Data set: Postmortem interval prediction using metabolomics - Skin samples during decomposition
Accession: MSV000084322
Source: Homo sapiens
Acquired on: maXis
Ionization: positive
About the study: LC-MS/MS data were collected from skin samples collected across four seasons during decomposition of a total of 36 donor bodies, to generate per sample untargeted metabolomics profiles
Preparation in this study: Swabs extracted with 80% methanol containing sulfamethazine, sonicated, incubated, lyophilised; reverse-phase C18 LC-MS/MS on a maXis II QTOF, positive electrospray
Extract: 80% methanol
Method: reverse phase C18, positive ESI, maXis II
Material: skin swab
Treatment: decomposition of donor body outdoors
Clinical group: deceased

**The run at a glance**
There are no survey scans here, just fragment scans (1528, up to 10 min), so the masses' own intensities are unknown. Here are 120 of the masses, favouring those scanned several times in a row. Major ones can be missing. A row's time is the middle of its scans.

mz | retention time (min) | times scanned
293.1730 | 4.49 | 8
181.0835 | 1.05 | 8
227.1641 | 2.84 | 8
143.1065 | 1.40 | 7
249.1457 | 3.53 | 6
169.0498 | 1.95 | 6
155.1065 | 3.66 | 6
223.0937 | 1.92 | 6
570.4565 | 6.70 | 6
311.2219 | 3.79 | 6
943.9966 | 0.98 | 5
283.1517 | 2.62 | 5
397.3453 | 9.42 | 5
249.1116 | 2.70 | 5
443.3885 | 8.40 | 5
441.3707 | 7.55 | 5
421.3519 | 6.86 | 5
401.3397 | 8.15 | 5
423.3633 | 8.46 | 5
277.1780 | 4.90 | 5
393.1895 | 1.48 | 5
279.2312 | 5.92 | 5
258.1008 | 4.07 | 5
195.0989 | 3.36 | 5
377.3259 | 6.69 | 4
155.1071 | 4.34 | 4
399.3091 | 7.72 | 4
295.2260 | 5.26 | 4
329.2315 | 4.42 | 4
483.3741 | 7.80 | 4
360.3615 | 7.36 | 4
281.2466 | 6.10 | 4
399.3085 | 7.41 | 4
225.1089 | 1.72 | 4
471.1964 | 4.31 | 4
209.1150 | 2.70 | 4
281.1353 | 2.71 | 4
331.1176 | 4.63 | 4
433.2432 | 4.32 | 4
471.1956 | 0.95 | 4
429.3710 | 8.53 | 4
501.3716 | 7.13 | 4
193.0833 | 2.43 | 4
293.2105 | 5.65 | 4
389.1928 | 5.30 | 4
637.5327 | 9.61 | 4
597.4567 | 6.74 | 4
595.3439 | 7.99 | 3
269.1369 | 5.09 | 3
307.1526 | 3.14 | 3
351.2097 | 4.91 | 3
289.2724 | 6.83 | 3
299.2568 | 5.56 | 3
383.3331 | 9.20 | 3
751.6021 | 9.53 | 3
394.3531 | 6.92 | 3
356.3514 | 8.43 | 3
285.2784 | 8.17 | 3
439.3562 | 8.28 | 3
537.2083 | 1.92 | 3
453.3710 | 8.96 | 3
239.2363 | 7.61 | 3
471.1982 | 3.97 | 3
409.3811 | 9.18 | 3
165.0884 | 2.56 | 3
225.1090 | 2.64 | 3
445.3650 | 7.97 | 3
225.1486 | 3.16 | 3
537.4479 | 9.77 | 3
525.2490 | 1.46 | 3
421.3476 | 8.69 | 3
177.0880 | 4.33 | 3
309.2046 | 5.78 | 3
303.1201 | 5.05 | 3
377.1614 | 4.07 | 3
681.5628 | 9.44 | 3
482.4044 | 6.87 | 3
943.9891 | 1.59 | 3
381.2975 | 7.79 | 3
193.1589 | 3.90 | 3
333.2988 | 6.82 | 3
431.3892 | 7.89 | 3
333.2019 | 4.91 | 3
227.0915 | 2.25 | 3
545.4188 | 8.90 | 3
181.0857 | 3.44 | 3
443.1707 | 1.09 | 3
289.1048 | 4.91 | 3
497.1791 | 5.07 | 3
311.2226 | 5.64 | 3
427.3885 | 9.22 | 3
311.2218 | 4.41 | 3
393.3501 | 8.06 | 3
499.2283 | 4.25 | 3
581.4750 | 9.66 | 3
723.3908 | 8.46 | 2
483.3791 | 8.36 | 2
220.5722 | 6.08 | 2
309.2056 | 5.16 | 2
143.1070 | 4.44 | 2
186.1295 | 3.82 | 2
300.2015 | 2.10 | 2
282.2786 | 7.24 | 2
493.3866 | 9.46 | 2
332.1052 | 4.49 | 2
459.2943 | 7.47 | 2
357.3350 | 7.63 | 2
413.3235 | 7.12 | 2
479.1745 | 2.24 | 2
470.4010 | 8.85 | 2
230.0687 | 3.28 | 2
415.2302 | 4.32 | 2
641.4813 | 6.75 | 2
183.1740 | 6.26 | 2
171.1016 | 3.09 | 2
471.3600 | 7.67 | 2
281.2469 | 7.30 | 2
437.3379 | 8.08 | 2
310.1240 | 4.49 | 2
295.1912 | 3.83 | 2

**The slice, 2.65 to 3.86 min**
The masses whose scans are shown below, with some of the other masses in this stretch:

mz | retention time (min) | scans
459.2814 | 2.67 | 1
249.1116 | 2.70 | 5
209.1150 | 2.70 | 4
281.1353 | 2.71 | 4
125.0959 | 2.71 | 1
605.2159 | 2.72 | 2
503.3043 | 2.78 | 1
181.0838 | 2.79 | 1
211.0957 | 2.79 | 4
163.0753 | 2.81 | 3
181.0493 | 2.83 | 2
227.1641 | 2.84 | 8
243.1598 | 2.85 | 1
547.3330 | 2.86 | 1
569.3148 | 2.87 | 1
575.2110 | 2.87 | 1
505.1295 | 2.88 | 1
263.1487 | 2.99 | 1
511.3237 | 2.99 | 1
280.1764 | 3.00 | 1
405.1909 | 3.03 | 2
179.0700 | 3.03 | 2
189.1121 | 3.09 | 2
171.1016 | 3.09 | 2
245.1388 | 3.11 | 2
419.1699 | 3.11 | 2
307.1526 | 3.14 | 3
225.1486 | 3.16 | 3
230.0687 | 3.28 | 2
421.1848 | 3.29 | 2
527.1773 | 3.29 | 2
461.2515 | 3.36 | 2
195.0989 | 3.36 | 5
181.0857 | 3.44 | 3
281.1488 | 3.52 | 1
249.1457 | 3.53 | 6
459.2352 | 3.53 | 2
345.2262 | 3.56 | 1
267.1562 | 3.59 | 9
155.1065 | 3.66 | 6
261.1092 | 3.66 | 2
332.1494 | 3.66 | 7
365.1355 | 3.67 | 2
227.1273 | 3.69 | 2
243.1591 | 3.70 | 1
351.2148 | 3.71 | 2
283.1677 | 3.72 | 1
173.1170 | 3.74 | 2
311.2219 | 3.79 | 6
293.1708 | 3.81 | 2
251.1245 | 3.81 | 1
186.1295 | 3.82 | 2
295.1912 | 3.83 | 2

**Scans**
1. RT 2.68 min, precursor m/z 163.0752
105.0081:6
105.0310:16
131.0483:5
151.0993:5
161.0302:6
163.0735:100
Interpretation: The ion is C10H11O2+. This scan alone may not settle the call.

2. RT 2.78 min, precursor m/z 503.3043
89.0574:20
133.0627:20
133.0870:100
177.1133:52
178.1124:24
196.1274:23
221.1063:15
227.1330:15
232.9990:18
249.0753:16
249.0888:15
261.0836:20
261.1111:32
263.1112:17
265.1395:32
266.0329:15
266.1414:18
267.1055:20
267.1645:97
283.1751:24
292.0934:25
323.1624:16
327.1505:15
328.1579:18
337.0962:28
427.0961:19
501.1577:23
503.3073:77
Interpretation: Tentative composition C22H47O12+. This scan alone may not settle the call. Much of the strong signal is not assigned to this ion.

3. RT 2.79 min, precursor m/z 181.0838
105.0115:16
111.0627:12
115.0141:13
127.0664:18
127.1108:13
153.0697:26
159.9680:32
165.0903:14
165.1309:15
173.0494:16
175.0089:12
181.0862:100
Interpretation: Tentative composition C10H13O3+. This scan alone may not settle the call.

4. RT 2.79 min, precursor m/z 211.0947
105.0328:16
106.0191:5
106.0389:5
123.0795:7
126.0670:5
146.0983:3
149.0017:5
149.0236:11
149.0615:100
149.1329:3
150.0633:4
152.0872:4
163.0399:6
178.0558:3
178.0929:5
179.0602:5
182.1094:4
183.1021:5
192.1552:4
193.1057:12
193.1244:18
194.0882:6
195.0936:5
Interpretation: Tentative composition C11H15O4+. Estimated probability 0.57.
Candidates for C11H14O4 [M+H]+, with the chance of each:
  2-(2-Hydroxyethoxy)ethyl benzoate, O=C(OCCOCCO)c1ccccc1: 0.38
  none of these: 0.62
Peak assignments:
  105.0328: C7H5O+
  123.0795: C8H11O+ loss of C3H4O3
  149.0236: C8H5O3+
  149.0615: C9H9O2+ loss of C2H6O2
  163.0399: C9H7O3+
  183.1021: C10H15O3+ loss of CO

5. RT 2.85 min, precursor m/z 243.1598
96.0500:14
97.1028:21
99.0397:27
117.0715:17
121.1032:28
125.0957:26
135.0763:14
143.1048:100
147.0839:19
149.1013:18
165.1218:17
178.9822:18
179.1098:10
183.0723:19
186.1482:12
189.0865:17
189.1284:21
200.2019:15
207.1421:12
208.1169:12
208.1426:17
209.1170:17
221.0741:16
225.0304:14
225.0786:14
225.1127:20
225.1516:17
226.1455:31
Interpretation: Precursor loses H2O to 225.1516, 3 H2O to 189.1284, C6H10O4 to 97.1028. Small ions: 97.1028 C7H13+. No formula scored well. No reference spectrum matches.

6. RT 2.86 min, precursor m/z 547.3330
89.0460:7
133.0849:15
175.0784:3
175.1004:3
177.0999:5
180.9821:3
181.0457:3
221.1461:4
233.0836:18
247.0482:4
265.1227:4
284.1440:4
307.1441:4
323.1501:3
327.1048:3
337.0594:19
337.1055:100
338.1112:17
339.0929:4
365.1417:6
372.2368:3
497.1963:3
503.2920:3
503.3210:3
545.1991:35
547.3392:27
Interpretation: Tentative composition C24H51O13+. This scan alone may not settle the call. Much of the strong signal is not assigned to this ion.

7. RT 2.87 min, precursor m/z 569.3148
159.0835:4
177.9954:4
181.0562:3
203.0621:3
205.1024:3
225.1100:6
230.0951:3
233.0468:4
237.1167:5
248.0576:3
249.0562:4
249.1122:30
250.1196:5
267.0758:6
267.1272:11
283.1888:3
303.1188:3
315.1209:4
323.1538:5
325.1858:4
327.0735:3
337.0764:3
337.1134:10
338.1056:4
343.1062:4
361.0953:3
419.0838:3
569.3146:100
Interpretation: Tentatively dodecaethylene glycol, OCCOCCOCCOCCOCCOCCOCCOCCOCCOCCOCCOCCO (C24H50O13, [M+Na]+). Estimated probability 0.55. Likely class: Organooxygen compounds. This ion alone may not settle the call.
Peak assignments:
  205.1024: C16H13+
  233.0468: C12H9O5+
  325.1858: C14H29O8+
  337.1134: C11H22NaO10+
  569.3146: C24H50NaO13+ (precursor)

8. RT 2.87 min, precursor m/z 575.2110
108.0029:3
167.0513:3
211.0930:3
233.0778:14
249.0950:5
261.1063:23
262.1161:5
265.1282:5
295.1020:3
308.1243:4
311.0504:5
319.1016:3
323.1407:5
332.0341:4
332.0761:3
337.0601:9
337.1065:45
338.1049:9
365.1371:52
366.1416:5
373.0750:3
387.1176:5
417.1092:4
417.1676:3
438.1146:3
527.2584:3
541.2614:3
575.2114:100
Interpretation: Tentative composition C27H36NaO12+. This scan alone may not settle the call. Estimated probability 0.76.
Peak assignments:
  211.0930: C9H16NaO4+
  233.0778: C11H14NaO4+
  265.1282: C11H21O7+
  323.1407: C24H19O+
  337.1065: C18H18NaO5+
  365.1371: C20H22NaO5+
  575.2114: C27H36NaO12+ (precursor)

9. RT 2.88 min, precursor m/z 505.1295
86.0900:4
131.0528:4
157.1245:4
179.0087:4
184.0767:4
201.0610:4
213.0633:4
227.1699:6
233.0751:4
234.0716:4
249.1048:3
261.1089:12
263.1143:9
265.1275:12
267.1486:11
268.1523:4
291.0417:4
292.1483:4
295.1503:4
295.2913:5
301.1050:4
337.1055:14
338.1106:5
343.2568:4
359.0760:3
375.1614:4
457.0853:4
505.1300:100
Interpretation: Likely formula C22H26O12 ([M+Na]+, ion C22H26NaO12+). This ion alone may not settle the call. Estimated probability 0.90.
Peak assignments:
  201.0610: C5H13O8+
  261.1089: C13H18NaO4+
  263.1143: C11H19O7+
  265.1275: C11H21O7+
  505.1300: C22H26NaO12+ (precursor)

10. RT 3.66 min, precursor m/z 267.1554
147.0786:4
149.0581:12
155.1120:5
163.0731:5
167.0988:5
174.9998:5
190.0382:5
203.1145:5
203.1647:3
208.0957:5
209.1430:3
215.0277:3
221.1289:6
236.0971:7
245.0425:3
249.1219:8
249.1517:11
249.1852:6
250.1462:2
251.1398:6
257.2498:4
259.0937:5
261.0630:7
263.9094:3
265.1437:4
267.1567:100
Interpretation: Tentative composition C15H23O4+. This scan alone may not settle the call.

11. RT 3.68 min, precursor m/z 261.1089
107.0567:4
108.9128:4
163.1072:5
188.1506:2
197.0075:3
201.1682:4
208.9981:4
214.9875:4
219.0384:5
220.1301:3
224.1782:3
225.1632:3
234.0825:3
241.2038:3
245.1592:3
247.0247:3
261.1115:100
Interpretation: Tentative composition C13H18NaO4+. This ion alone may not settle the call.

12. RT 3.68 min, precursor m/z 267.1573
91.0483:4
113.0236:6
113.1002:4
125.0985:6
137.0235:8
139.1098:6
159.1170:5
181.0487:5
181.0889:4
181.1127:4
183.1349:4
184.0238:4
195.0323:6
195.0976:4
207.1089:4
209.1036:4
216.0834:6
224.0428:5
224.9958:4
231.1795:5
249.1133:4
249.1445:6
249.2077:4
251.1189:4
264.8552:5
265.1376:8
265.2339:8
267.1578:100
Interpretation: Tentative composition C15H23O4+. This scan alone may not settle the call.

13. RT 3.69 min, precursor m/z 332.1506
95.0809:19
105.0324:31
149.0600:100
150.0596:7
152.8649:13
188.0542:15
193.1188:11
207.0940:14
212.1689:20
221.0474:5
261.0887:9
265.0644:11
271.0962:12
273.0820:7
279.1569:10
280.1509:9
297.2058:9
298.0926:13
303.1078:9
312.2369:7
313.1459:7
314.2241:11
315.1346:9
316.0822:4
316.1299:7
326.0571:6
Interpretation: The ion is C18H22NO5+. This scan alone may not settle the call. Estimated probability 0.96.
Peak assignments:
  105.0324: C7H5O+
  149.0600: C9H9O2+
  188.0542: C7H10NO5+
  261.0887: C18H13O2+
  271.0962: C16H15O4+ loss of C2H7NO

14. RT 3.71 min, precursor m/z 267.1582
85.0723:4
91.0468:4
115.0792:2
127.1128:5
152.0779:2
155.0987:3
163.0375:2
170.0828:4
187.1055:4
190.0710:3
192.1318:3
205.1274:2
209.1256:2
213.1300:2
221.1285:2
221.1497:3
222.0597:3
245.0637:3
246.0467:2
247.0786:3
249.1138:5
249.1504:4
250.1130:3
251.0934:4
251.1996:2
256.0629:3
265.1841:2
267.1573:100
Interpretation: Tentative composition C15H23O4+.

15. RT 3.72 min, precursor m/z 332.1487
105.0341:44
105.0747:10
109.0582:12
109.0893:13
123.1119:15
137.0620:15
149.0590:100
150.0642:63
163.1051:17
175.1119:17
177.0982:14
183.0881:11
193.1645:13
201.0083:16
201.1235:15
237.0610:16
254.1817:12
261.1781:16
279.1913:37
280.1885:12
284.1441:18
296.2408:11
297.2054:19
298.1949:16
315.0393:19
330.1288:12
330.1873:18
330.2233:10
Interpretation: Tentative composition C18H22NO5+. Much of the strong signal is not assigned to this ion.

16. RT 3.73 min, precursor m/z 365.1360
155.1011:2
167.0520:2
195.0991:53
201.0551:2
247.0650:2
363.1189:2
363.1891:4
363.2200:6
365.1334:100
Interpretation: Tentatively Di(propylene glycol) dibenzoate, CC(COCC(C)OC(=O)c1ccccc1)OC(=O)c1ccccc1 or a related isomer (C20H22O5, [M+Na]+). This ion alone may not settle the call. Estimated probability 0.64.
Peak assignments:
  195.0991: C9H16NaO3+
  365.1334: C20H22NaO5+ (precursor)

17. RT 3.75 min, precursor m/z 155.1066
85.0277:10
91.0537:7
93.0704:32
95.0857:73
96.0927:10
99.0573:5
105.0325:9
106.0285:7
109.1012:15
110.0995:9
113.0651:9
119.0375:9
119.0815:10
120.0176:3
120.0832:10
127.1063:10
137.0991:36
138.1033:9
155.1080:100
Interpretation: Likely formula C9H14O2 ([M+H]+, ion C9H15O2+). This scan alone may not settle the call. Estimated probability 0.75.
Candidates for C9H14O2 [M+H]+, with the chance of each:
  5-pentyl-3H-furan-2-one, CCCCCC1=CCC(=O)O1: 0.10
  Octahydrocoumarin, trans-(-)-, O=C1CCC2CCCCC2O1: 0.09
  7-methyloct-7-ene-2,4-dione, C=C(C)CCC(=O)CC(C)=O: 0.08
  5-methyl-1-oxaspiro[3.5]nonan-2-one, CC1CCCCC12CC(=O)O2: 0.08
  none of these: 0.65
Peak assignments:
  85.0277: C4H5O2+ loss of C5H10
  91.0537: C7H7+
  93.0704: C7H9+ loss of C2H6O2
  95.0857: C7H11+ loss of C2H4O2
  109.1012: C8H13+ loss of CH2O2
  155.1080: C9H15O2+ (precursor)

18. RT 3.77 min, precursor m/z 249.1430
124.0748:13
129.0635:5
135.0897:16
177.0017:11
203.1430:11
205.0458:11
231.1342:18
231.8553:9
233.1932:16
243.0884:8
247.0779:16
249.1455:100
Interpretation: Tentative composition C13H22NaO3+. This ion alone may not settle the call.

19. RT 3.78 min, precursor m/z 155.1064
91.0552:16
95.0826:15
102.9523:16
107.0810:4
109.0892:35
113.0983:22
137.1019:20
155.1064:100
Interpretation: The ion is C9H15O2+. This scan alone may not settle the call.

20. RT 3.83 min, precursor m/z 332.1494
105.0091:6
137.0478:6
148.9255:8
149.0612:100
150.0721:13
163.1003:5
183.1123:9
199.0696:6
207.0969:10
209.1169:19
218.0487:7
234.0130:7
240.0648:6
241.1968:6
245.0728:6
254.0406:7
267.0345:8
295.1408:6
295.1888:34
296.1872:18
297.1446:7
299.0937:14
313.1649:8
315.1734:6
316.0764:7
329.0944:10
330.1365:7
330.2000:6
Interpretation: Tentative composition C18H22NO5+. Estimated probability 0.57.
Peak assignments:
  149.0612: C9H9O2+
  209.1169: C12H17O3+

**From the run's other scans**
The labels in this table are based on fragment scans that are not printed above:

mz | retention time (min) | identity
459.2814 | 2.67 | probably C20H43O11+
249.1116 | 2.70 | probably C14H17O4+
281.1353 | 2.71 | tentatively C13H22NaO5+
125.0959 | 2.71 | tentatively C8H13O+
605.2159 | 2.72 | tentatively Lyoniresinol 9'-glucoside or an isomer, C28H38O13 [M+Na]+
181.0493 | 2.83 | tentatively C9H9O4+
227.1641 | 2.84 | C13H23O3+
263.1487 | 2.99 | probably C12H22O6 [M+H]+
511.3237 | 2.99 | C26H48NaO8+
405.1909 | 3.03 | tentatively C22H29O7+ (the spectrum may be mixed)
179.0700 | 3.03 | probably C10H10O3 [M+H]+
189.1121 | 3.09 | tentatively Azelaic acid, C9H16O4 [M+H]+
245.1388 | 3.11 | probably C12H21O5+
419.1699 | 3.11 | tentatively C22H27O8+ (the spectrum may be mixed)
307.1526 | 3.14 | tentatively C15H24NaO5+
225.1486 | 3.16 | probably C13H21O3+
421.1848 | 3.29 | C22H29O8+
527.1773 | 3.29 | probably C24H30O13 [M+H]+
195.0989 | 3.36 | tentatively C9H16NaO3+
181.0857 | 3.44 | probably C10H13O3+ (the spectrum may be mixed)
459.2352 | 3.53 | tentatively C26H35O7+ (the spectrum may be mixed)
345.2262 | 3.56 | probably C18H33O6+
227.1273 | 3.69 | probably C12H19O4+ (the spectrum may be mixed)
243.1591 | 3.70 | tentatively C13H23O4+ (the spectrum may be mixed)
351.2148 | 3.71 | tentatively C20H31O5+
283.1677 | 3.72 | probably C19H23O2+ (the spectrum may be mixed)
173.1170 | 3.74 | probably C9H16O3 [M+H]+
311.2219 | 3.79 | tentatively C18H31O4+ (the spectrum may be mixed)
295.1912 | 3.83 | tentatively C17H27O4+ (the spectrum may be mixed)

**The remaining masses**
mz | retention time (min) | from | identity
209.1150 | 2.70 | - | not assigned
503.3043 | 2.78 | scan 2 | tentatively C22H47O12+ (the spectrum may be mixed)
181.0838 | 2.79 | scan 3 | tentatively C10H13O3+
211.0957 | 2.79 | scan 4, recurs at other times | tentatively C11H15O4+ (perhaps background, or a peak's tail)
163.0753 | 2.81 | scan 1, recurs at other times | probably C10H11O2+ (perhaps background, or a peak's tail)
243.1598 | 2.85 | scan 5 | not assigned
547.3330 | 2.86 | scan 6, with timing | probably [M+H]+ of the molecule that gives 569.3148 (tentatively dodecaethylene glycol), usually a lab contaminant
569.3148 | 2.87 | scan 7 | tentatively dodecaethylene glycol, C24H50O13 [M+Na]+, usually a lab contaminant
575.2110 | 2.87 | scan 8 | tentatively C27H36NaO12+
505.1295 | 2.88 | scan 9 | probably C22H26O12 [M+Na]+
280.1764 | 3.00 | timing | probably [M+NH4]+ of the molecule that gives 263.1487 (C12H22O6)
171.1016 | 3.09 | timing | probably [M+H-H2O]+ of the molecule that gives 189.1121 (tentatively Azelaic acid)
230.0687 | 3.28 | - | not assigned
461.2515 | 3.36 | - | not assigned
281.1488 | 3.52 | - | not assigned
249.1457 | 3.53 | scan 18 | tentatively C13H22NaO3+
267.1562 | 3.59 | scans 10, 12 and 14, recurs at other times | tentatively C15H23O4+ (perhaps background, or a peak's tail)
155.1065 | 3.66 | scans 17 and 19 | probably C9H14O2 [M+H]+
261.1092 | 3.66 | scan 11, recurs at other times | tentatively C13H18NaO4+ (perhaps background, or a peak's tail)
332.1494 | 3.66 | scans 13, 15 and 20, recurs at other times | probably C18H22NO5+ (perhaps background, or a peak's tail)
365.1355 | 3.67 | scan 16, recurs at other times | tentatively Di(propylene glycol) dibenzoate or an isomer, C20H22O5 [M+Na]+, usually a lab contaminant (perhaps background, or a peak's tail)
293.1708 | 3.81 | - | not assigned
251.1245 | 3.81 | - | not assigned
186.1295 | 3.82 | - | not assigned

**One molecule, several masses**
- At 2.87 min, 2 masses probably come from one molecule, tentatively dodecaethylene glycol (C24H50O13), usually a lab contaminant: 569.3148 [M+Na]+ and 547.3330 [M+H]+.
- At 2.99 min, 2 masses probably come from one molecule, C12H22O6: 263.1487 [M+H]+ and 280.1764 [M+NH4]+.
- At 3.09 min, 2 masses probably come from one molecule, tentatively Azelaic acid (C9H16O4): 189.1121 [M+H]+ and 171.1016 [M+H-H2O]+.